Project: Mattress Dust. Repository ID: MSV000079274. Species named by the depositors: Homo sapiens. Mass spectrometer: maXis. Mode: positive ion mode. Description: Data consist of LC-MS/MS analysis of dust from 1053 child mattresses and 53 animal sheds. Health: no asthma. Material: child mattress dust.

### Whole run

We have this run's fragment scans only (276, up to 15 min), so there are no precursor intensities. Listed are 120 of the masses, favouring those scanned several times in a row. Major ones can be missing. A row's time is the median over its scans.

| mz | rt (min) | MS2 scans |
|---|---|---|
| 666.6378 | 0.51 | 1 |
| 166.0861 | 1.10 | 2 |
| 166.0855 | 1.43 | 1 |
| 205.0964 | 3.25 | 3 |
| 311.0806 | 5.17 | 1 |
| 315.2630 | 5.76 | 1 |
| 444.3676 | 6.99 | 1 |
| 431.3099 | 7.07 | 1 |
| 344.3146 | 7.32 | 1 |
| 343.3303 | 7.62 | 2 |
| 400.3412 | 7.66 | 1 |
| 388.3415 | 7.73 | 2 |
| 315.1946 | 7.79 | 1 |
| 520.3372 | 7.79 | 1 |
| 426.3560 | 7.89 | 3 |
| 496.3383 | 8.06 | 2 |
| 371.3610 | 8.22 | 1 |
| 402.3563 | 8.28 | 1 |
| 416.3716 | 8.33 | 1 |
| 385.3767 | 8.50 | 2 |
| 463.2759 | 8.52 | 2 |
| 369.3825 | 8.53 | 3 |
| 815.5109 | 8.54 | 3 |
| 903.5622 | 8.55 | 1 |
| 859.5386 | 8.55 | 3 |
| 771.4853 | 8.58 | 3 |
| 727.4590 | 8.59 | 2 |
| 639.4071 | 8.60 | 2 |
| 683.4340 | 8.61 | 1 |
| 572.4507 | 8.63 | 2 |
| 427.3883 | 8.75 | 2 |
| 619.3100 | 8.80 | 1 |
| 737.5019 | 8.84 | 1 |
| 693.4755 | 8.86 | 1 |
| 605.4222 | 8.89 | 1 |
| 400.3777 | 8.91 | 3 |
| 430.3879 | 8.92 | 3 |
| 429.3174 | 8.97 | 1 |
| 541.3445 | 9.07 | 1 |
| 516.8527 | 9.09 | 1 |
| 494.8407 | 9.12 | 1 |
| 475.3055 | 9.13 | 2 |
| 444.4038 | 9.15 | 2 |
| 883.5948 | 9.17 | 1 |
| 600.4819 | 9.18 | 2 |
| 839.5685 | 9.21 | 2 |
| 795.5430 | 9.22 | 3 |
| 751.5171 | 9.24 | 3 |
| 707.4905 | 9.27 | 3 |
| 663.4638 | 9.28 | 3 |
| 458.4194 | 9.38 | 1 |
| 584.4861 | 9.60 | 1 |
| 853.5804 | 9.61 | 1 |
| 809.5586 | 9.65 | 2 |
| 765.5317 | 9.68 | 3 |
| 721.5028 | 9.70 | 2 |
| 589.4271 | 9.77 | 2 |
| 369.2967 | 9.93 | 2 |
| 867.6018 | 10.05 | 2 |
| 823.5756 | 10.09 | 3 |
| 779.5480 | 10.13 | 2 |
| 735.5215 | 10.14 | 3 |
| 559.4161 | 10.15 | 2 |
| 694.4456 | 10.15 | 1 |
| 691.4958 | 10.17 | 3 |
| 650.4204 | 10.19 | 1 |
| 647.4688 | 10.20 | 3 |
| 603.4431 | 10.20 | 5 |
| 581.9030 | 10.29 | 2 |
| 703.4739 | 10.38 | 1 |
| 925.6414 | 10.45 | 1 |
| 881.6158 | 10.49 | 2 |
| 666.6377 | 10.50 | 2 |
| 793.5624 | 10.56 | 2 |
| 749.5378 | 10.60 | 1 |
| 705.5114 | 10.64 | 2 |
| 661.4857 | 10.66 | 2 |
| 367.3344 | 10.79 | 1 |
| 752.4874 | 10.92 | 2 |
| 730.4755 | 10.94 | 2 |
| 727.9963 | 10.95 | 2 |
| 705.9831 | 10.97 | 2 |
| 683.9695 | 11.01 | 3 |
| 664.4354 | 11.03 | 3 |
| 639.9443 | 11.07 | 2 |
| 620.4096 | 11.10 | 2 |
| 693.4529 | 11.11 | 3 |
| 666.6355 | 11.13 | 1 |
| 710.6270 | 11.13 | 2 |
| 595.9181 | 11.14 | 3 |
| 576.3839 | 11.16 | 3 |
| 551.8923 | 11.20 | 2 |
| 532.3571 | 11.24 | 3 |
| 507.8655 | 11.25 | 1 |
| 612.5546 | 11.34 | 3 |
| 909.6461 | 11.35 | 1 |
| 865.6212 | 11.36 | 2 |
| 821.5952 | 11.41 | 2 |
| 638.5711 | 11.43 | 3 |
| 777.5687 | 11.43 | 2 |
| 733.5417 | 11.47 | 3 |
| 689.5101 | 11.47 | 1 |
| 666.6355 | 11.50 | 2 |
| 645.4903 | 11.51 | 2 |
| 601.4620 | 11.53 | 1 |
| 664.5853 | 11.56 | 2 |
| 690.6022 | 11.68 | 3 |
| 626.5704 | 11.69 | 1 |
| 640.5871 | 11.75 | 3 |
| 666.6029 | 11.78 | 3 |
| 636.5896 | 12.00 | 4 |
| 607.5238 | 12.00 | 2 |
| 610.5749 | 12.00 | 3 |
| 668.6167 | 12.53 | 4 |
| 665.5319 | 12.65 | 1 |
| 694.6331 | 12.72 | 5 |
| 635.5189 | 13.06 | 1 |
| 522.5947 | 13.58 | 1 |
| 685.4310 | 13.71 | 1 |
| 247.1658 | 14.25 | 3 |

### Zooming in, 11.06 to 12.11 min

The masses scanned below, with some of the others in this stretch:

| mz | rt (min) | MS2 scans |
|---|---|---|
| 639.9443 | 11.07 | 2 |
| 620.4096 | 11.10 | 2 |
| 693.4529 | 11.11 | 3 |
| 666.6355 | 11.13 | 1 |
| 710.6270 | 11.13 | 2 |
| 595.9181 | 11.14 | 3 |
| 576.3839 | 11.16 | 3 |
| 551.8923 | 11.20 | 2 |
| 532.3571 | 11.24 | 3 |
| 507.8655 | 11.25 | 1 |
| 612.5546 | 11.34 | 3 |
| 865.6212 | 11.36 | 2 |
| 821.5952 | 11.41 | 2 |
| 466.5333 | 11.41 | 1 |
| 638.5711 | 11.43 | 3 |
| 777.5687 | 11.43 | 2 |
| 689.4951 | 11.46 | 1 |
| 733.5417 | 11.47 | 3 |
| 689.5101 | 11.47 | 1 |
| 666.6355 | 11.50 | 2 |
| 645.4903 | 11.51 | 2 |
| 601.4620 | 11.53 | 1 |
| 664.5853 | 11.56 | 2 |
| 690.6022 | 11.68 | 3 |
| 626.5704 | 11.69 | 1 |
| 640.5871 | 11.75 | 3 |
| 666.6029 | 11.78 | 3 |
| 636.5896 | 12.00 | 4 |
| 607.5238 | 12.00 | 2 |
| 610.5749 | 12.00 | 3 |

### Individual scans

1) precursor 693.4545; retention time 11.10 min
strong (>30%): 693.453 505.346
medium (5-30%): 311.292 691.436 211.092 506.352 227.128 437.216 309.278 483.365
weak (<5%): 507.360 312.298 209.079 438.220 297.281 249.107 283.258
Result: Ion formula probably C37H66NaO10+.
Annotated peaks: m/z 693.453 C37H66NaO10+ precursor; m/z 507.360 C28H52NaO6+ (loss of C9H14O4); m/z 505.346 C28H50NaO6+ (loss of C9H16O4); m/z 437.216 C21H34NaO8+; m/z 311.292 C20H39O2+; m/z 297.281 C19H37O2+; m/z 249.107 C12H18NaO4+; m/z 211.092 C9H16NaO4+

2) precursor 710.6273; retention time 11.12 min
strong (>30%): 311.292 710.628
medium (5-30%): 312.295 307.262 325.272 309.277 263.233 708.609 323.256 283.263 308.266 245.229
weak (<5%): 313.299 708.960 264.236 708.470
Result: Ion formula probably C43H84NO6+.
Annotated peaks: m/z 710.628 C43H84NO6+ precursor; m/z 325.272 C20H37O3+; m/z 323.256 C20H35O3+; m/z 311.292 C20H39O2+; m/z 309.277 C20H37O2+; m/z 307.262 C20H35O2+; m/z 283.263 C18H35O2+

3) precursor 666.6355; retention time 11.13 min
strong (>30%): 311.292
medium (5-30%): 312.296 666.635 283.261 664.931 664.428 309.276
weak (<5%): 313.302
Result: Ion formula probably C42H84NO4+.
Annotated peaks: m/z 666.635 C42H84NO4+ precursor; m/z 311.292 C20H39O2+; m/z 309.276 C20H37O2+; m/z 283.261 C18H35O2+

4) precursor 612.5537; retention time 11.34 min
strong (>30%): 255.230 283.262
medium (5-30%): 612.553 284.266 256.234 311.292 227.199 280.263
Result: No confident formula. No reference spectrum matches.

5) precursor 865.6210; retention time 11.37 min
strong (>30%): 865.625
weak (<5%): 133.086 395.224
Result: Ion formula probably C44H90NaO14+. This ion alone may not settle the call.
Annotated peaks: m/z 865.625 C44H90NaO14+ precursor; m/z 133.086 C6H13O3+

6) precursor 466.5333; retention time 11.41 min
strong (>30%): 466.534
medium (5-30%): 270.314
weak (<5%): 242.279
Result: Ion formula C32H68N+; adduct and structure open. Likely class: Organonitrogen compounds. A better scan would help confirm this.
Ranked candidates for C32H68N [M]+: hexadecyl-dimethyl-tetradecylazanium, CCCCCCCCCCCCCCCC[N+](C)(C)CCCCCCCCCCCCCC: 0.21; hexadecan-2-yl-dimethyl-tetradecylazanium, CCCCCCCCCCCCCCC(C)[N+](C)(C)CCCCCCCCCCCCCC: 0.07; other: 0.72
Annotated peaks: m/z 466.534 C32H68N+ precursor; m/z 270.314 C18H40N+ (loss of C14H28)

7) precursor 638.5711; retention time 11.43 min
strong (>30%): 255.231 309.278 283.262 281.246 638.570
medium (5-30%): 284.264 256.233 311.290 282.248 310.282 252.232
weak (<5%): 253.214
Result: Ion C39H76NO5+, likely [M]+ of C39H76NO5; structure open.
Ranked candidates for C39H76NO5 [M]+: CCCCCCCCC=CCCCCCCCC(=O)OCC[N+](C)(CCO)CCOC(=O)CCCCCCCCCCCCC (in silico): 0.15; other: 0.85
Annotated peaks: m/z 638.570 C39H76NO5+ precursor; m/z 309.278 C20H37O2+; m/z 283.262 C18H35O2+; m/z 281.246 C18H33O2+; m/z 255.231 C16H31O2+; m/z 253.214 C16H29O2+; m/z 252.232 C16H30NO+

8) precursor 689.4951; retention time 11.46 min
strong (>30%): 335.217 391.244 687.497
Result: Ion formula probably C39H70NaO8+.
Annotated peaks: m/z 335.217 C18H32NaO4+

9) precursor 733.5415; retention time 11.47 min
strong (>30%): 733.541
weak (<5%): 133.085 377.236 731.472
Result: Tentatively CCCCCCCCCCCCCCCCCCOCCOCCOCCOCCOCCOCCOCCOCCOCCOCCO or a related isomer (C38H78O11, [M+Na]+). This ion alone may not settle the call.
Annotated peaks: m/z 733.541 C38H78NaO11+ precursor; m/z 377.236 C22H33O5+

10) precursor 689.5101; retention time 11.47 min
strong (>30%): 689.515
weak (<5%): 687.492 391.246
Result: Ion formula probably C38H74O8P+. A better scan would help confirm this.

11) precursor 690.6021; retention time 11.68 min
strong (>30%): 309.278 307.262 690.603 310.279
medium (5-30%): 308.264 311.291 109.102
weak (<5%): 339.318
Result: Ion C43H80NO5+, likely [M]+ of C43H80NO5; structure open.
Ranked candidates for C43H80NO5 [M]+: CCCCCC=CCC=CCCCCCCCC(=O)OCC[N+](C)(CCO)CCOC(=O)CCCCCCCC=CCCCCCCCC: 0.34; other: 0.66
Annotated peaks: m/z 690.603 C43H80NO5+ precursor; m/z 311.291 C20H39O2+; m/z 309.278 C20H37O2+; m/z 307.262 C20H35O2+; m/z 109.102 C8H13+

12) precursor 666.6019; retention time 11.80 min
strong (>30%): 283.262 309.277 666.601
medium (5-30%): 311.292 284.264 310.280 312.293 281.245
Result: Ion C41H80NO5+, likely [M]+ of C41H80NO5; structure open.
Ranked candidates for C41H80NO5 [M]+: CCCCCCCCC=CCCCCCCCC(=O)OCC[N+](C)(CCO)CCOC(=O)CCCCCCCCCCCCCCC (in silico): 0.20; other: 0.80
Annotated peaks: m/z 311.292 C20H39O2+; m/z 309.277 C20H37O2+; m/z 283.262 C18H35O2+; m/z 281.245 C18H33O2+

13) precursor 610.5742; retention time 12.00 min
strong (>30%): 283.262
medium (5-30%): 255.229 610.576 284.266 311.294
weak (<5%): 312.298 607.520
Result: Ion formula probably C38H76NO4+.
Ranked candidates for C38H76NO4 [M]+: bis(2-hexadecanoyloxyethyl)-dimethylazanium, CCCCCCCCCCCCCCCC(=O)OCC[N+](C)(C)CCOC(=O)CCCCCCCCCCCCCCC: 0.36; other: 0.64
Annotated peaks: m/z 610.576 C38H76NO4+ precursor; m/z 311.294 C20H39O2+; m/z 283.262 C18H35O2+; m/z 255.229 C16H31O2+

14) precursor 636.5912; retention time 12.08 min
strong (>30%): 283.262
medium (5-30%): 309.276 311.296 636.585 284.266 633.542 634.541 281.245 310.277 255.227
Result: Ion C40H78NO4+, likely [M]+ of C40H78NO4; structure open. Likely class: Fatty Acyls.
Ranked candidates for C40H78NO4 [M]+: CCCCCCCCC=CCCCCCCCC(=O)OCC[N+](C)(C)CCOC(=O)CCCCCCCCCCCCCCC (in silico): 0.21; other: 0.79
Annotated peaks: m/z 636.585 C40H78NO4+ precursor; m/z 311.296 C20H39O2+; m/z 309.276 C20H37O2+; m/z 283.262 C18H35O2+; m/z 281.245 C18H33O2+

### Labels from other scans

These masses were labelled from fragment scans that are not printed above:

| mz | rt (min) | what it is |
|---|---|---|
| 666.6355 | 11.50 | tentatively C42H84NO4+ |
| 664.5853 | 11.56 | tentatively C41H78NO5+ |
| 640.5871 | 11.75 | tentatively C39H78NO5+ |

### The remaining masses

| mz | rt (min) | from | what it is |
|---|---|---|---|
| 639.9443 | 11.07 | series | likely a PEG-type polymer or detergent, in a series with steps of C2H4O |
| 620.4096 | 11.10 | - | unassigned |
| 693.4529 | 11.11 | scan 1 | tentatively C37H66NaO10+ |
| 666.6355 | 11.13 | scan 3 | tentatively C42H84NO4+ |
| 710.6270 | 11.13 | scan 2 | tentatively C43H84NO6+ |
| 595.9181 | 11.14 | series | likely a PEG-type polymer or detergent, in a series with steps of C2H4O |
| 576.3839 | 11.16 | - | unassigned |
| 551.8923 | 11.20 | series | likely a PEG-type polymer or detergent, in a series with steps of C2H4O |
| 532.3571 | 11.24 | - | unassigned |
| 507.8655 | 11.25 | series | likely a PEG-type polymer or detergent, in a series with steps of C2H4O |
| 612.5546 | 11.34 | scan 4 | unassigned |
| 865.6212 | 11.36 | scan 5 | tentatively C44H90NaO14+ |
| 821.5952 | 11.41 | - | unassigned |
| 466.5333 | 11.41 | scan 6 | probably C32H68N+ |
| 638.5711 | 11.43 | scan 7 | probably C39H76NO5 [M]+ |
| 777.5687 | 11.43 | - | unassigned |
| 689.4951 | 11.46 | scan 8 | tentatively C39H70NaO8+ |
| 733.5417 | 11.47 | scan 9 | tentatively CCCCCCCCCCCCCCCCCCOCCOCCOCCOCCOCCOCCOCCOCCOCCOCCO or an isomer, C38H78O11 [M+Na]+, usually a lab contaminant |
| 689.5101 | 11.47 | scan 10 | tentatively C38H74O8P+ |
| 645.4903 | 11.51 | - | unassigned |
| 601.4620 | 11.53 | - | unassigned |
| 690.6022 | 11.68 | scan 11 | probably C43H80NO5 [M]+ |
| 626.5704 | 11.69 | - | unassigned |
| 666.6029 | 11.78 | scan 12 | probably C41H80NO5 [M]+ |
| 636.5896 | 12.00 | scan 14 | probably C40H78NO4 [M]+ |
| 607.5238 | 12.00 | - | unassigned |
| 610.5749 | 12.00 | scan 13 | tentatively C38H76NO4+ |